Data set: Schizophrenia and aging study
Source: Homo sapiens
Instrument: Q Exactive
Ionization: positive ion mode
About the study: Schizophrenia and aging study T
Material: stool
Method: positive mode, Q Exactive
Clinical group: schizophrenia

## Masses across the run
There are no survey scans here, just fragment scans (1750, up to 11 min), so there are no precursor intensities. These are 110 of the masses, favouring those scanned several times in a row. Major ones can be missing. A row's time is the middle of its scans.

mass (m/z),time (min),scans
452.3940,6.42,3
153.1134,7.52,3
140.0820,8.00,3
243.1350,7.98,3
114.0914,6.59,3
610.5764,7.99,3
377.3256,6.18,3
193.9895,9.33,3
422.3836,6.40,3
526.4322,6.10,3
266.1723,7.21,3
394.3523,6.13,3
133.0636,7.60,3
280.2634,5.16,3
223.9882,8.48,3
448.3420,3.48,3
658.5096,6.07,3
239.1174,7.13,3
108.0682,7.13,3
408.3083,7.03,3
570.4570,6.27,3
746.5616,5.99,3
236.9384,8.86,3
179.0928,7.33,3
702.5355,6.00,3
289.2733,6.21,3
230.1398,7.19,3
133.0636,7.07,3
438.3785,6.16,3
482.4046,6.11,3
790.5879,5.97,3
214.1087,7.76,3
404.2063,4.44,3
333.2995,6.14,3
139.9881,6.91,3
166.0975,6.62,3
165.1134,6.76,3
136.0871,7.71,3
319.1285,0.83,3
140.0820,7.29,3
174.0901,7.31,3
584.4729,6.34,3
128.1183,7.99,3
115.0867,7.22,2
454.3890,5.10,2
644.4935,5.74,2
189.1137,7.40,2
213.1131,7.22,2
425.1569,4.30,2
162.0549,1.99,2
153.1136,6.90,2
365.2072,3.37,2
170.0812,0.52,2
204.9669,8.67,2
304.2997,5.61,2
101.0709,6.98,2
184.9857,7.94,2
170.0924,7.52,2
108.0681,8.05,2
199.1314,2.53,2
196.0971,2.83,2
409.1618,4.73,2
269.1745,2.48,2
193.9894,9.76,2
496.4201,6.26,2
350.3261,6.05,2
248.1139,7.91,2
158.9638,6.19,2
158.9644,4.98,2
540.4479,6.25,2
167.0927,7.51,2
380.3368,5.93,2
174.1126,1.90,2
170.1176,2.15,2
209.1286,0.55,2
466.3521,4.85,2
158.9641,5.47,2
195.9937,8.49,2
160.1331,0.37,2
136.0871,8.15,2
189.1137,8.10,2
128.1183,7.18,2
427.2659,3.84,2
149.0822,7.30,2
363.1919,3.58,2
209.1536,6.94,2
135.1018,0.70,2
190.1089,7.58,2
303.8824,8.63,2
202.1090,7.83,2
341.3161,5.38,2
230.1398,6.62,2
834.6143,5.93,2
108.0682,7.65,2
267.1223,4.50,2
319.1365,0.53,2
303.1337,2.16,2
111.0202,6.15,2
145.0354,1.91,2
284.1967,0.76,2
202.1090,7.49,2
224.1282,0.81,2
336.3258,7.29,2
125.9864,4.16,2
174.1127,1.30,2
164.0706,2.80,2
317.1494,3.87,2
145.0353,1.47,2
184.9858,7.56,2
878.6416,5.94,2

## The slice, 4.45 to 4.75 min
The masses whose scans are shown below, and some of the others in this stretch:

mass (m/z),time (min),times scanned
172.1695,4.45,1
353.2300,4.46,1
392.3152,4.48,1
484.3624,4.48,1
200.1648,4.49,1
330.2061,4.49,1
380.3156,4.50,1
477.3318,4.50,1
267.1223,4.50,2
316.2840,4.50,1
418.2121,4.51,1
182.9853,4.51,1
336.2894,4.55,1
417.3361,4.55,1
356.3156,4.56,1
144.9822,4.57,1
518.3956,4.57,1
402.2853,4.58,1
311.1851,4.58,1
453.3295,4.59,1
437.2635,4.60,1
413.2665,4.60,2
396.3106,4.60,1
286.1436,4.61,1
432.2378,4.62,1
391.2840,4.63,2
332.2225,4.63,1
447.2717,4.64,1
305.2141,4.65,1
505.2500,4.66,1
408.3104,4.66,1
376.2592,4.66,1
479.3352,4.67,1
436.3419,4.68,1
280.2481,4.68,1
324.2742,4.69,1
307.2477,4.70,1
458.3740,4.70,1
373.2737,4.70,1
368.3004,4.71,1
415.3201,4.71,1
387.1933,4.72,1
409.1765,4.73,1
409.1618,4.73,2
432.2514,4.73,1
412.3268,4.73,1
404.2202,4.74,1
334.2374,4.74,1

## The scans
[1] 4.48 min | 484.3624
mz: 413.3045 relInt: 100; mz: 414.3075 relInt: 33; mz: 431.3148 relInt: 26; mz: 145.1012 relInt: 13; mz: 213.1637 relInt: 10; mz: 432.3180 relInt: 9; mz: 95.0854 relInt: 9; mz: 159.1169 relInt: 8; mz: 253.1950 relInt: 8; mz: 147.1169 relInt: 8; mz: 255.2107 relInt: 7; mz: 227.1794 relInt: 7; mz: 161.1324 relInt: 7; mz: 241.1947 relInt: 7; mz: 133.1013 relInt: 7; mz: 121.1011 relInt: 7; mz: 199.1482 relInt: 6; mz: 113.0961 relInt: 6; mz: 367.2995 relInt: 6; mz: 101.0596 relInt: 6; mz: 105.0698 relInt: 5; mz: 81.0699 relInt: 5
C27H50NO6+; most likely C27H46O6 as [M+NH4]+. No structure assigned. Likely class: Steroids and steroid derivatives.
Chance of each structure for C27H46O6 [M+NH4]+: CC(CCC(O)C(C)C(=O)O)C1CCC2C3C(O)CC4CC(O)CCC4(C)C3CC(O)C12C 0.13 | CC(CCCC(C)(O)C(=O)O)C1CCC2C3C(O)CC4CC(O)CCC4(C)C3CC(O)C12C 0.11 | CC(CCC(O)C(C)C(=O)O)C1C(O)CC2C3C(O)CC4CC(O)CCC4(C)C3CCC21C 0.03 | other 0.73
Assigned peaks: 431.3148 = C27H43O4+ | 413.3045 = C27H41O3+ | 367.2995 = C26H39O+ | 255.2107 = C19H27+ | 253.1950 = C19H25+ | 241.1947 = C18H25+ | 227.1794 = C17H23+ | 213.1637 = C16H21+ | 199.1482 = C15H19+ | 161.1324 = C12H17+ | 159.1169 = C12H15+ | 147.1169 = C11H15+ | 145.1012 = C11H13+ | 133.1013 = C10H13+ | 121.1011 = C9H13+ | 113.0961 = C7H13O+ | 105.0698 = C8H9+ | 101.0596 = C5H9O2+ | 95.0854 = C7H11+ | 81.0699 = C6H9+

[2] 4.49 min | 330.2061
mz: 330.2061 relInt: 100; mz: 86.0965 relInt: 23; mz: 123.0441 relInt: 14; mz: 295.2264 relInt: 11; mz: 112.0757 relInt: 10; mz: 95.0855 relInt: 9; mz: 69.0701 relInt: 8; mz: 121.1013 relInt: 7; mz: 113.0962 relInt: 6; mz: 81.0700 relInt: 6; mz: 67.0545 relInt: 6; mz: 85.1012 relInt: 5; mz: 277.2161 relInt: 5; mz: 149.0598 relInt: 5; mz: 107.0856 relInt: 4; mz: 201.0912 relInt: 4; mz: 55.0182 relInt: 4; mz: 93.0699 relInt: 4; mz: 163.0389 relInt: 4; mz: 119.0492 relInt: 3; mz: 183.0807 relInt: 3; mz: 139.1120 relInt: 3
C20H28NO3+; most likely C20H27NO3 as [M+H]+. No structure assigned.
Chance of each structure for C20H27NO3 [M+H]+: O=C(C=CCCCCC=Cc1ccc(O)c(O)c1)N1CCCCC1 (in silico) 0.22 | other 0.78
Assigned peaks: 330.2061 = C20H28NO3+ precursor | 201.0912 = C13H13O2+ | 183.0807 = C13H11O+ | 163.0389 = C9H7O3+ | 149.0598 = C9H9O2+ | 139.1120 = C9H15O+ | 123.0441 = C7H7O2+ | 121.1013 = C9H13+ | 119.0492 = C8H7O+ | 113.0962 = C7H13O+ | 112.0757 = C6H10NO+ | 107.0856 = C8H11+ | 95.0855 = C7H11+ | 93.0699 = C7H9+ | 86.0965 = C5H12N+ | 85.1012 = C6H13+ | 81.0700 = C6H9+ | 69.0701 = C5H9+ | 67.0545 = C5H7+ | 55.0182 = C3H3O+

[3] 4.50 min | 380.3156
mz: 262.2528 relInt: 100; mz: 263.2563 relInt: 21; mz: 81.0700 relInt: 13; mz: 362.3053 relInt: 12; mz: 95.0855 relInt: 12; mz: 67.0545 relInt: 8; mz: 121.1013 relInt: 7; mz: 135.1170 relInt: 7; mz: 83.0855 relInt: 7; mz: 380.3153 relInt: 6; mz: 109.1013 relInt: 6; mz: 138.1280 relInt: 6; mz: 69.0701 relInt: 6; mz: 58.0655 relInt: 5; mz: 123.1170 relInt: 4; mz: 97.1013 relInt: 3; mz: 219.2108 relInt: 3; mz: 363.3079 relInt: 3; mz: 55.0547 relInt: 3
Ion formula C23H42NO3+; adduct and structure open.
Assigned peaks: 380.3153 = C23H42NO3+ precursor | 362.3053 = C23H40NO2+ | 262.2528 = C18H32N+ | 138.1280 = C9H16N+ | 135.1170 = C10H15+ | 121.1013 = C9H13+ | 109.1013 = C8H13+ | 95.0855 = C7H11+ | 83.0855 = C6H11+ | 81.0700 = C6H9+ | 69.0701 = C5H9+ | 67.0545 = C5H7+ | 58.0655 = C3H8N+

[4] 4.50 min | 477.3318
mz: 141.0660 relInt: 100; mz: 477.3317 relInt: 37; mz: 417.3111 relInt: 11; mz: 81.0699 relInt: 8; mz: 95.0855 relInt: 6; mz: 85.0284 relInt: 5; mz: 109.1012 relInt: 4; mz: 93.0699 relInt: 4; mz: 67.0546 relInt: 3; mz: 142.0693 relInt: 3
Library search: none. Formula candidates: C27H45N2O5+, score 0.82. Under C27H45N2O5+: fragment formulas: 417.3111 C25H41N2O3+, 141.0660 C6H9N2O2+, 109.1012 C8H13+, 95.0855 C7H11+, 85.0284 C4H5O2+, 81.0699 C6H9+. Precursor loses C2H4O2 to 417.3111.

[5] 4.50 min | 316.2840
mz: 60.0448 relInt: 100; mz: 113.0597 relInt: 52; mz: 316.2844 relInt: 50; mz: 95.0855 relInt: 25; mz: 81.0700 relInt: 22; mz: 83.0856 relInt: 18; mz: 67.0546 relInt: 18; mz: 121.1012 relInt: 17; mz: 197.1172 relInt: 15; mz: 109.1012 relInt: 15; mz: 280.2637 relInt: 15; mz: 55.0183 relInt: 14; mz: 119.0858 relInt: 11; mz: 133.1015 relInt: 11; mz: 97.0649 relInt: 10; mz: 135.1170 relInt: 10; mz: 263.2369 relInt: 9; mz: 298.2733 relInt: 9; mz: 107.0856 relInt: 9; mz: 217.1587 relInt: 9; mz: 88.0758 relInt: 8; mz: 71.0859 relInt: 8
C18H38NO3+; most likely C18H37NO3 as [M+H]+. No structure assigned.
Assigned peaks: 316.2844 = C18H38NO3+ precursor | 298.2733 = C18H36NO2+ | 280.2637 = C18H34NO+ | 263.2369 = C18H31O+ | 135.1170 = C10H15+ | 133.1015 = C10H13+ | 121.1012 = C9H13+ | 119.0858 = C9H11+ | 113.0597 = C6H9O2+ | 109.1012 = C8H13+ | 107.0856 = C8H11+ | 97.0649 = C6H9O+ | 95.0855 = C7H11+ | 88.0758 = C4H10NO+ | 83.0856 = C6H11+ | 81.0700 = C6H9+ | 71.0859 = C5H11+ | 67.0546 = C5H7+ | 60.0448 = C2H6NO+ | 55.0183 = C3H3O+

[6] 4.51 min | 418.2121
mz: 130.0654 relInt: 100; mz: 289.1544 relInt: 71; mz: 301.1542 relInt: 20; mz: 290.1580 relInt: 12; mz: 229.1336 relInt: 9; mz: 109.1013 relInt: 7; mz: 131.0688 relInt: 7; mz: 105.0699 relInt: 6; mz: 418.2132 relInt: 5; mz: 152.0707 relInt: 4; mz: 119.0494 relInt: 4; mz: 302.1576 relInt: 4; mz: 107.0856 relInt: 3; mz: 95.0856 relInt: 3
C25H28N3O3+; most likely C25H27N3O3 as [M+H]+. No structure assigned.
Assigned peaks: 418.2132 = C25H28N3O3+ precursor | 301.1542 = C17H21N2O3+ | 289.1544 = C16H21N2O3+ | 229.1336 = C14H17N2O+ | 130.0654 = C9H8N+ | 109.1013 = C8H13+ | 105.0699 = C8H9+

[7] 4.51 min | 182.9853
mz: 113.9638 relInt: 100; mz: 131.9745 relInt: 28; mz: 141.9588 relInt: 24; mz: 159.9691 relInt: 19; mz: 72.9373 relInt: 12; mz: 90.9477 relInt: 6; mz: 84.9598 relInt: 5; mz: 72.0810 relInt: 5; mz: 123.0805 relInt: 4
Reads as inorganic or metal-containing ion.

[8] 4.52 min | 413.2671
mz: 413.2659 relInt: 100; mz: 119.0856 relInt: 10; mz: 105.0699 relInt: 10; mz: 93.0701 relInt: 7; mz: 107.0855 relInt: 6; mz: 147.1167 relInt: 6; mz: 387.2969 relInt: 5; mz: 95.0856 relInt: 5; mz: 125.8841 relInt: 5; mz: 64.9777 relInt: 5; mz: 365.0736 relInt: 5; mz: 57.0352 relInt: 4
C24H38NaO4+; most likely C24H38O4 as [M+Na]+. No structure assigned. This scan alone may not settle the call.
Chance of each structure for C24H38O4 [M+Na]+: CC(CCC(=O)O)C1CCC2C3CC(=O)C4CC(O)CCC4(C)C3CCC12C 0.06 | 3alpha,7beta-Dihydroxy-5beta-chol-22-en-24-oic Acid, CC(C=CC(=O)O)C1CCC2C3C(O)CC4CC(O)CCC4(C)C3CCC12C 0.05 | 12alpha-hydroxy-3-oxo-5beta-cholan-24-oate, CC(CCC(=O)O)C1CCC2C3CCC4CC(=O)CCC4(C)C3CC(O)C12C 0.03 | other 0.86
Assigned peaks: 413.2659 = C24H38NaO4+ precursor | 147.1167 = C11H15+ | 119.0856 = C9H11+ | 107.0855 = C8H11+ | 105.0699 = C8H9+ | 95.0856 = C7H11+ | 93.0701 = C7H9+

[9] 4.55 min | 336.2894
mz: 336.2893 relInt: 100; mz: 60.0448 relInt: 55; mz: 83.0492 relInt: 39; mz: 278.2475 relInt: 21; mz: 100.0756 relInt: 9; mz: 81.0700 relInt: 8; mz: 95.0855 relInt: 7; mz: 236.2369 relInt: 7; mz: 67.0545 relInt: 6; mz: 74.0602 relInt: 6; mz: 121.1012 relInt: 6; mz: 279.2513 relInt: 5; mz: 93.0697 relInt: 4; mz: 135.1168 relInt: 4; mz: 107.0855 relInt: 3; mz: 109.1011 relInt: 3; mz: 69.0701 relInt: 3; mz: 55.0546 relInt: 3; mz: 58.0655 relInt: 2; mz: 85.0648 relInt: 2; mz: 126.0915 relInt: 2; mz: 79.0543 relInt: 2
Ion formula C21H38NO2+; adduct and structure open.
Assigned peaks: 336.2893 = C21H38NO2+ precursor | 278.2475 = C18H32NO+ | 236.2369 = C16H30N+ | 135.1168 = C10H15+ | 121.1012 = C9H13+ | 109.1011 = C8H13+ | 107.0855 = C8H11+ | 100.0756 = C5H10NO+ | 95.0855 = C7H11+ | 93.0697 = C7H9+ | 83.0492 = C5H7O+ | 81.0700 = C6H9+ | 74.0602 = C3H8NO+ | 69.0701 = C5H9+ | 67.0545 = C5H7+ | 60.0448 = C2H6NO+ | 58.0655 = C3H8N+ | 55.0546 = C4H7+

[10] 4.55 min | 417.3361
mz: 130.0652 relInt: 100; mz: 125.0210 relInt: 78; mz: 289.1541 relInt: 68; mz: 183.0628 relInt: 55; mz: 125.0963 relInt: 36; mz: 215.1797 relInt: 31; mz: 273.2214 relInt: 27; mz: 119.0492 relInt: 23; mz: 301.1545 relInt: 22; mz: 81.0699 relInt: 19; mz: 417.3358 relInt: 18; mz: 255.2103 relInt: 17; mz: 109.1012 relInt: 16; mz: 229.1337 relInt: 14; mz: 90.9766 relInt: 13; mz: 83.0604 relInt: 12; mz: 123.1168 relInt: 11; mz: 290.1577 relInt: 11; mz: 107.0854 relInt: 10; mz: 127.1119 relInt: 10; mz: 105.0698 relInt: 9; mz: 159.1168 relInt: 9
Ion formula C27H45O3+; adduct and structure open. This scan alone may not settle the call. Much of the strong signal is not assigned to this ion.

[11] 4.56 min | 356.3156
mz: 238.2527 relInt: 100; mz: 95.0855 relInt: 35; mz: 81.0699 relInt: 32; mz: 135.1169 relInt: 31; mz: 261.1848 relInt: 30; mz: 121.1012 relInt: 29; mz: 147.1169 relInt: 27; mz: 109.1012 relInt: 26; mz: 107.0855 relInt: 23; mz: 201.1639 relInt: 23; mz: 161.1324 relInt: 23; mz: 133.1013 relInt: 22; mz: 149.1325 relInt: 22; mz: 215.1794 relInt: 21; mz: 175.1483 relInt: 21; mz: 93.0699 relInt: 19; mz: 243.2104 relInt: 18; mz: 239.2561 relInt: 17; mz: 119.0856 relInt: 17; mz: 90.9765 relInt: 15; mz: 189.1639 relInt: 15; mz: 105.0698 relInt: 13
C21H42NO3+; most likely C21H41NO3 as [M+H]+. No structure assigned.
Assigned peaks: 243.2104 = C18H27+ | 238.2527 = C16H32N+ | 189.1639 = C14H21+ | 175.1483 = C13H19+ | 161.1324 = C12H17+ | 149.1325 = C11H17+ | 147.1169 = C11H15+ | 135.1169 = C10H15+ | 133.1013 = C10H13+ | 121.1012 = C9H13+ | 119.0856 = C9H11+ | 109.1012 = C8H13+ | 107.0855 = C8H11+ | 105.0698 = C8H9+ | 95.0855 = C7H11+ | 93.0699 = C7H9+ | 81.0699 = C6H9+

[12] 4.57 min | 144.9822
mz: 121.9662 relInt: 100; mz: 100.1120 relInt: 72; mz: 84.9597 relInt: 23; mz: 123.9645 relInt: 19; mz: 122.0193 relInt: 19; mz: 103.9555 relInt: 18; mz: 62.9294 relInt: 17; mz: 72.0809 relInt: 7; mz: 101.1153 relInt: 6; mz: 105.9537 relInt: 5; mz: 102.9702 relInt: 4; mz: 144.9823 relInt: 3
Reads as inorganic or metal-containing ion.

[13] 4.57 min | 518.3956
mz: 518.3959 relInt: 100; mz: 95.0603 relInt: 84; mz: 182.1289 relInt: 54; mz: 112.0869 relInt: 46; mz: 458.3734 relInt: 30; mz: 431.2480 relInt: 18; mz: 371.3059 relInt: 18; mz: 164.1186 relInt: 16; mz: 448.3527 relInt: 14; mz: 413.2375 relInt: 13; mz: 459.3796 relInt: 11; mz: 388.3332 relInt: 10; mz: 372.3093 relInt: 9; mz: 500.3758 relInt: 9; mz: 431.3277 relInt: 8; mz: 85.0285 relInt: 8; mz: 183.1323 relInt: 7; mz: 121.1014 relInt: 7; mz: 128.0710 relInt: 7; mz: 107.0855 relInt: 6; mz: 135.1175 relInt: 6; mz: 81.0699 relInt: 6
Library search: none. Formula candidates: C30H52N3O4+, score 0.21. Fragments with one fitting formula: 164.1186 C9H14N3+, 128.0710 C6H10NO2+, 121.1014 C9H13+, 112.0869 C5H10N3+, 107.0855 C8H11+, 95.0603 C5H7N2+, 85.0285 C4H5O2+, 81.0699 C6H9+.

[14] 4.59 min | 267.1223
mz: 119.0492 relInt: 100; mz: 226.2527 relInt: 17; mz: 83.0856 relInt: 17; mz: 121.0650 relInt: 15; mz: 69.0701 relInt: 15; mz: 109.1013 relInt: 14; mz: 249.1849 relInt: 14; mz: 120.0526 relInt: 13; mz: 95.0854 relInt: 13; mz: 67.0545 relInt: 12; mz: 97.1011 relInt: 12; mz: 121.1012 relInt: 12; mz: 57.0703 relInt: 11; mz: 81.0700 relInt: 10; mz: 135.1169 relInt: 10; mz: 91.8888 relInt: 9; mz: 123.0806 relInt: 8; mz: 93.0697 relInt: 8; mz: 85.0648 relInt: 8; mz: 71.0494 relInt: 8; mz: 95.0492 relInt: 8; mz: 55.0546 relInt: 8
C14H19O5+; most likely C14H18O5 as [M+H]+. No structure assigned. Likely class: Benzene and substituted derivatives.
Assigned peaks: 135.1169 = C10H15+ | 123.0806 = C8H11O+ | 121.1012 = C9H13+ | 121.0650 = C8H9O+ | 119.0492 = C8H7O+ | 109.1013 = C8H13+ | 97.1011 = C7H13+ | 95.0854 = C7H11+ | 95.0492 = C6H7O+ | 93.0697 = C7H9+ | 85.0648 = C5H9O+ | 83.0856 = C6H11+ | 81.0700 = C6H9+ | 71.0494 = C4H7O+ | 69.0701 = C5H9+ | 67.0545 = C5H7+ | 57.0703 = C4H9+ | 55.0546 = C4H7+

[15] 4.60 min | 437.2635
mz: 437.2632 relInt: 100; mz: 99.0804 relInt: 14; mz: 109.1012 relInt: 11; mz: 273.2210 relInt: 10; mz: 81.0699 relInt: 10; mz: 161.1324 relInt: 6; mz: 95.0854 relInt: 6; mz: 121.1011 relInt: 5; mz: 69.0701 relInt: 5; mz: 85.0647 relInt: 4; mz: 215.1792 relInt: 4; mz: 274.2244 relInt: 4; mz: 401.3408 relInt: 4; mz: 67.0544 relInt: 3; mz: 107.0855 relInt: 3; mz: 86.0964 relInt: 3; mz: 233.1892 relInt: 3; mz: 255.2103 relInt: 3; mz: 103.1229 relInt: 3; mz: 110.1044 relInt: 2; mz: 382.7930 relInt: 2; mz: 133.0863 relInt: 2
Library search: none. Formula candidates: C23H37N2O6+, score 0.14. Fragments with one fitting formula: 161.1324 C12H17+, 133.0863 C6H13O3+, 121.1011 C9H13+, 109.1012 C8H13+, 107.0855 C8H11+, 103.1229 C5H15N2+, 99.0804 C6H11O+, 95.0854 C7H11+, 86.0964 C5H12N+, 85.0647 C5H9O+, 81.0699 C6H9+, 69.0701 C5H9+, 67.0544 C5H7+.

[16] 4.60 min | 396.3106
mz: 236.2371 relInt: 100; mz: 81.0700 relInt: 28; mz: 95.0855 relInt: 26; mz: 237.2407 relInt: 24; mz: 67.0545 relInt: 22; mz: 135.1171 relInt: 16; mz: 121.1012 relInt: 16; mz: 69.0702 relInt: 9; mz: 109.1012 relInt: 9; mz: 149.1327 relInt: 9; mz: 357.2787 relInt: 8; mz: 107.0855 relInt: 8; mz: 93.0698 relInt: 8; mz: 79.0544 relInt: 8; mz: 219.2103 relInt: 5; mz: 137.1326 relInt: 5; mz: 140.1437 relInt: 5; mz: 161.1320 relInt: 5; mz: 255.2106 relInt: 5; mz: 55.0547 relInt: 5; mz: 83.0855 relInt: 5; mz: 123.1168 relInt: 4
Ion formula C23H42NO4+; adduct and structure open. Likely class: Fatty Acyls.
Assigned peaks: 236.2371 = C16H30N+ | 219.2103 = C16H27+ | 161.1320 = C12H17+ | 149.1327 = C11H17+ | 140.1437 = C9H18N+ | 137.1326 = C10H17+ | 135.1171 = C10H15+ | 123.1168 = C9H15+ | 121.1012 = C9H13+ | 109.1012 = C8H13+ | 107.0855 = C8H11+ | 95.0855 = C7H11+ | 93.0698 = C7H9+ | 83.0855 = C6H11+ | 81.0700 = C6H9+ | 79.0544 = C6H7+ | 69.0702 = C5H9+ | 67.0545 = C5H7+ | 55.0547 = C4H7+

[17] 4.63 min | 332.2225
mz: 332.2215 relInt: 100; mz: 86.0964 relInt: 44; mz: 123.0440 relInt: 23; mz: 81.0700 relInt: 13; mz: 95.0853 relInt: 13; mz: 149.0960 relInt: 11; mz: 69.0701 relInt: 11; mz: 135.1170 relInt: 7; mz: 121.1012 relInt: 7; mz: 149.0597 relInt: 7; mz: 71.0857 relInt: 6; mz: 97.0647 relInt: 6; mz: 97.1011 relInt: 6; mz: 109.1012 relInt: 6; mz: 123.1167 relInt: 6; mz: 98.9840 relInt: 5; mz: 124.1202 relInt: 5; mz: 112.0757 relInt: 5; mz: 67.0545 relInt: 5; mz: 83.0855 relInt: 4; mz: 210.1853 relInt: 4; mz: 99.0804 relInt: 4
Best ion formula, uncertain: C20H30NO3+.
Assigned peaks: 332.2215 = C20H30NO3+ precursor | 210.1853 = C13H24NO+ | 149.0960 = C10H13O+ | 149.0597 = C9H9O2+ | 135.1170 = C10H15+ | 123.1167 = C9H15+ | 123.0440 = C7H7O2+ | 121.1012 = C9H13+ | 112.0757 = C6H10NO+ | 109.1012 = C8H13+ | 99.0804 = C6H11O+ | 97.1011 = C7H13+ | 97.0647 = C6H9O+ | 95.0853 = C7H11+ | 86.0964 = C5H12N+ | 83.0855 = C6H11+ | 81.0700 = C6H9+ | 71.0857 = C5H11+ | 69.0701 = C5H9+ | 67.0545 = C5H7+

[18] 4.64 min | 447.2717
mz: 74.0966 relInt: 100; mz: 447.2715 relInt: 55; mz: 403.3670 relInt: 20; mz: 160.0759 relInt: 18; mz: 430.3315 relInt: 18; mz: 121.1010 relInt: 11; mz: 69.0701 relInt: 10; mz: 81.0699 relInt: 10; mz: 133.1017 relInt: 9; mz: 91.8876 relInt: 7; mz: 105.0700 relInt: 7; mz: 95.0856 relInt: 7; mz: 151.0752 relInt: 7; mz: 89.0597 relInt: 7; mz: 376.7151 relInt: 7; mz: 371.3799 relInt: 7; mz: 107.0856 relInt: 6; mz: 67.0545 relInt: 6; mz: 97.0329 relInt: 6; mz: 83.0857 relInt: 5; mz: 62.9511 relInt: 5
Best ion formula, uncertain: C24H40NaO6+. This ion alone may not settle the call. Much of the strong signal is not assigned to this ion.

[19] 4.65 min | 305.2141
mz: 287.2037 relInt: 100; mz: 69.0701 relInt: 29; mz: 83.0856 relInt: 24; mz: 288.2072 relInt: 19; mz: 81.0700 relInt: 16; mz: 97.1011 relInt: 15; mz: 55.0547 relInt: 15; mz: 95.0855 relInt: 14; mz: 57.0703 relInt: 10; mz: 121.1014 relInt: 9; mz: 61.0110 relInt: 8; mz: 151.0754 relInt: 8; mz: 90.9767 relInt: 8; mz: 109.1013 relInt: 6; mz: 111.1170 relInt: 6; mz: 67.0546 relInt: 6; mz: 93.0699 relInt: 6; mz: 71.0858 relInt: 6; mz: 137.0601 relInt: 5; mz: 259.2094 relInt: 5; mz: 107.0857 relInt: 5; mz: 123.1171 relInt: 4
C16H33O3S+; most likely C16H32O3S as [M+H]+. No structure assigned.
Assigned peaks: 287.2037 = C16H31O2S+ | 259.2094 = C15H31OS+ | 123.1171 = C9H15+ | 121.1014 = C9H13+ | 111.1170 = C8H15+ | 109.1013 = C8H13+ | 107.0857 = C8H11+ | 97.1011 = C7H13+ | 95.0855 = C7H11+ | 93.0699 = C7H9+ | 83.0856 = C6H11+ | 81.0700 = C6H9+ | 71.0858 = C5H11+ | 69.0701 = C5H9+ | 67.0546 = C5H7+ | 61.0110 = C2H5S+ | 57.0703 = C4H9+ | 55.0547 = C4H7+

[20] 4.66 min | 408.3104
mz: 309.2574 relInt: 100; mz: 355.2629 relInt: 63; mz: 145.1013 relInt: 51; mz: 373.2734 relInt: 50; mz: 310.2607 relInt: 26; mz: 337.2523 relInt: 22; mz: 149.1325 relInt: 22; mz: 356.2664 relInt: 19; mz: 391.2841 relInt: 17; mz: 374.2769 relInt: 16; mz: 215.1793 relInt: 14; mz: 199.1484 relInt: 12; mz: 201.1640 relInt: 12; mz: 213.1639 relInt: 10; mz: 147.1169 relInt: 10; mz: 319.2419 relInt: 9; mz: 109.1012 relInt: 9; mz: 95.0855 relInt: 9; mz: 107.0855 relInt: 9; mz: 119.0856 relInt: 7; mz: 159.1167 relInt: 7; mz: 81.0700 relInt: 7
Comes out with scan 8, and the two masses fit one molecule, C24H38O4, as [M+Na]+ there and [M+NH4]+ here. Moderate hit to 12-Ketolithocholic acid, CC12C(=O)CC3C(CCC4CC(O)CCC43C)C1CCC2C(C)CCC(=O)O; C24H38O4 as [M+NH4]+. The formula is firmer than the structure. Compound class: Lipids and lipid-like molecules / Steroids and steroid derivatives.
Assigned peaks: 391.2841 = C24H39O4+ | 373.2734 = C24H37O3+ | 355.2629 = C24H35O2+ | 337.2523 = C24H33O+ | 309.2574 = C23H33+ | 215.1793 = C16H23+ | 213.1639 = C16H21+ | 201.1640 = C15H21+ | 199.1484 = C15H19+ | 159.1167 = C12H15+ | 149.1325 = C11H17+ | 147.1169 = C11H15+ | 145.1013 = C11H13+ | 119.0856 = C9H11+ | 109.1012 = C8H13+ | 107.0855 = C8H11+ | 95.0855 = C7H11+ | 81.0700 = C6H9+

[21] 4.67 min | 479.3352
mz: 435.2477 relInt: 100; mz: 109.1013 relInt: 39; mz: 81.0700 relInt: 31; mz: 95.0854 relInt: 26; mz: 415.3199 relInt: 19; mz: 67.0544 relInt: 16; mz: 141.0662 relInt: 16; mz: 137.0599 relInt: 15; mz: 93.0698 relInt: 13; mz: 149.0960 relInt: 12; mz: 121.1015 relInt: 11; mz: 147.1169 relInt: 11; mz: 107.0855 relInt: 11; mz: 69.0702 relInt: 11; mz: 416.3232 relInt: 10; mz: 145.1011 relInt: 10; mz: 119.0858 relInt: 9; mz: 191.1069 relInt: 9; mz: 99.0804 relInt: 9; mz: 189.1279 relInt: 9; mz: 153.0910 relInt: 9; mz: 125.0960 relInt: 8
Best ion formula, uncertain: C28H47O6+. This scan alone may not settle the call.
Assigned peaks: 415.3199 = C27H43O3+ | 191.1069 = C12H15O2+ | 189.1279 = C13H17O+ | 153.0910 = C9H13O2+ | 149.0960 = C10H13O+ | 147.1169 = C11H15+ | 145.1011 = C11H13+ | 137.0599 = C8H9O2+ | 125.0960 = C8H13O+ | 121.1015 = C9H13+ | 119.0858 = C9H11+ | 109.1013 = C8H13+ | 107.0855 = C8H11+ | 99.0804 = C6H11O+ | 95.0854 = C7H11+ | 93.0698 = C7H9+ | 81.0700 = C6H9+ | 69.0702 = C5H9+ | 67.0544 = C5H7+

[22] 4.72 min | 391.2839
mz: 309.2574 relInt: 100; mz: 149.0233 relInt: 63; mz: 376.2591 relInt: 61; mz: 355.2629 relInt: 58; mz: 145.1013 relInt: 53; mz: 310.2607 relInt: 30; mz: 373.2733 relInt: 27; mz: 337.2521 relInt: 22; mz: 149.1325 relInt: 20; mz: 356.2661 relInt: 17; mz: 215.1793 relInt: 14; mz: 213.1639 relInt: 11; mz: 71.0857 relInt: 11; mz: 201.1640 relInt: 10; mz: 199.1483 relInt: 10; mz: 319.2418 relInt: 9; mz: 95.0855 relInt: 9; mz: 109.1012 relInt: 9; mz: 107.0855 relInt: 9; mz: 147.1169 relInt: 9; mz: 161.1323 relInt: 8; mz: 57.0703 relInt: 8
[M+H]+ of C24H38O4: 12-Ketolithocholic acid, CC(CCC(=O)O)C1CCC2C3CCC4CC(O)CCC4(C)C3CC(=O)C12C, or an isomer much like it. Likely class: Steroids and steroid derivatives.
Chance of each structure for C24H38O4 [M+H]+: 12-Ketolithocholic acid, CC(CCC(=O)O)C1CCC2C3CCC4CC(O)CCC4(C)C3CC(=O)C12C 0.19 | 7beta-Hydroxy-12-oxo-5beta-cholan-24-oic Acid, CC(CCC(=O)O)C1CCC2C3C(O)CC4CCCCC4(C)C3CC(=O)C12C 0.03 | other 0.78
Assigned peaks: 373.2733 = C24H37O3+ | 355.2629 = C24H35O2+ | 337.2521 = C24H33O+ | 319.2418 = C24H31+ | 309.2574 = C23H33+ | 215.1793 = C16H23+ | 213.1639 = C16H21+ | 201.1640 = C15H21+ | 199.1483 = C15H19+ | 161.1323 = C12H17+ | 149.1325 = C11H17+ | 149.0233 = C8H5O3+ | 147.1169 = C11H15+ | 145.1013 = C11H13+ | 109.1012 = C8H13+ | 107.0855 = C8H11+ | 95.0855 = C7H11+ | 71.0857 = C5H11+ | 57.0703 = C4H9+

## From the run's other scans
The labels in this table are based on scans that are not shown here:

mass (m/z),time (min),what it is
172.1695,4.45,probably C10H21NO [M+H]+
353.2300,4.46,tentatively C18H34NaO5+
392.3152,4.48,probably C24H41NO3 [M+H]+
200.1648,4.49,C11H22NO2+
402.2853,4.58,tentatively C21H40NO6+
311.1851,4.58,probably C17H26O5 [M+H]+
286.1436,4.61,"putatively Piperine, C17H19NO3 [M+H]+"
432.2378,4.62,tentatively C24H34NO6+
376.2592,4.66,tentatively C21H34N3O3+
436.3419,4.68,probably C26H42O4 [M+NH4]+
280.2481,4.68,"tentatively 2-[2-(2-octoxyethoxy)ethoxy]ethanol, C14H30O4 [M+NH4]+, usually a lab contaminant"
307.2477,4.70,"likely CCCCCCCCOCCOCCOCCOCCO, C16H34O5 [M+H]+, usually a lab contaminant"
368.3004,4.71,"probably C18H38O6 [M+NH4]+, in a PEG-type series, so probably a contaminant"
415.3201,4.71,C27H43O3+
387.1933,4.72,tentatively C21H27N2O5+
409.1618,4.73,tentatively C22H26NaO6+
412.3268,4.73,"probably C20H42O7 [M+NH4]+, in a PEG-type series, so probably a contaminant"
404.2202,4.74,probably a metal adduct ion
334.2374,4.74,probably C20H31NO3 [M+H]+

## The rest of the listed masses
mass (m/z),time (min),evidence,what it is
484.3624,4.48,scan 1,probably C27H46O6 [M+NH4]+
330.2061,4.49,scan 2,probably C20H27NO3 [M+H]+
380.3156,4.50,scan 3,C23H42NO3+
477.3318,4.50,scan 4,not assigned
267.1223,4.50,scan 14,probably C14H18O5 [M+H]+
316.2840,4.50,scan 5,probably C18H37NO3 [M+H]+
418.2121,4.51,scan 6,probably C25H27N3O3 [M+H]+
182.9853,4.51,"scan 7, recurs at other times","probably an inorganic or metal-containing ion (perhaps background, or a peak's tail)"
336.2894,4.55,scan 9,C21H38NO2+
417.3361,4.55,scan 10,probably C27H45O3+ (the spectrum may be mixed)
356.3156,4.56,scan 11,probably C21H41NO3 [M+H]+
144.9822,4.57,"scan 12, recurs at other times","probably an inorganic or metal-containing ion (perhaps background, or a peak's tail)"
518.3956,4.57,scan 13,not assigned
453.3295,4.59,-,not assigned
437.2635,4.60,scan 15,not assigned
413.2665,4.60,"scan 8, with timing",probably [M+Na]+ of the molecule that gives 408.3104 (tentatively 12-Ketolithocholic acid or an isomer)
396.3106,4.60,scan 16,C23H42NO4+
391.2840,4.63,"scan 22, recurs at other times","12-Ketolithocholic acid or an isomer, C24H38O4 [M+H]+ (perhaps background, or a peak's tail)"
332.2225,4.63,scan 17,tentatively C20H30NO3+
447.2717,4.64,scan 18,tentatively C24H40NaO6+ (the spectrum may be mixed)
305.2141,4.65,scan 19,probably C16H32O3S [M+H]+
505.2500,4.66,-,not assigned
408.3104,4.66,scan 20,"tentatively 12-Ketolithocholic acid or an isomer, C24H38O4 [M+NH4]+"
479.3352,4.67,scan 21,tentatively C28H47O6+
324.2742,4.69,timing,"probably [M+NH4]+ of the molecule that gives 307.2477 (likely CCCCCCCCOCCOCCOCCOCCO), usually a lab contaminant"
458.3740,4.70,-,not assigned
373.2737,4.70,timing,probably [M+H-H2O]+ of the molecule that gives 408.3104 (tentatively 12-Ketolithocholic acid or an isomer)
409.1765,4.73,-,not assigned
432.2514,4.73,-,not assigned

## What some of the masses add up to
- At 4.66 min, 3 masses probably come from one molecule, tentatively 12-Ketolithocholic acid or an isomer (C24H38O4): 408.3104 [M+NH4]+, 413.2665 [M+Na]+ and 373.2737 [M+H-H2O]+.
- At 4.70 min, 2 masses probably come from one molecule, likely CCCCCCCCOCCOCCOCCOCCO (C16H34O5), usually a lab contaminant: 307.2477 [M+H]+ and 324.2742 [M+NH4]+.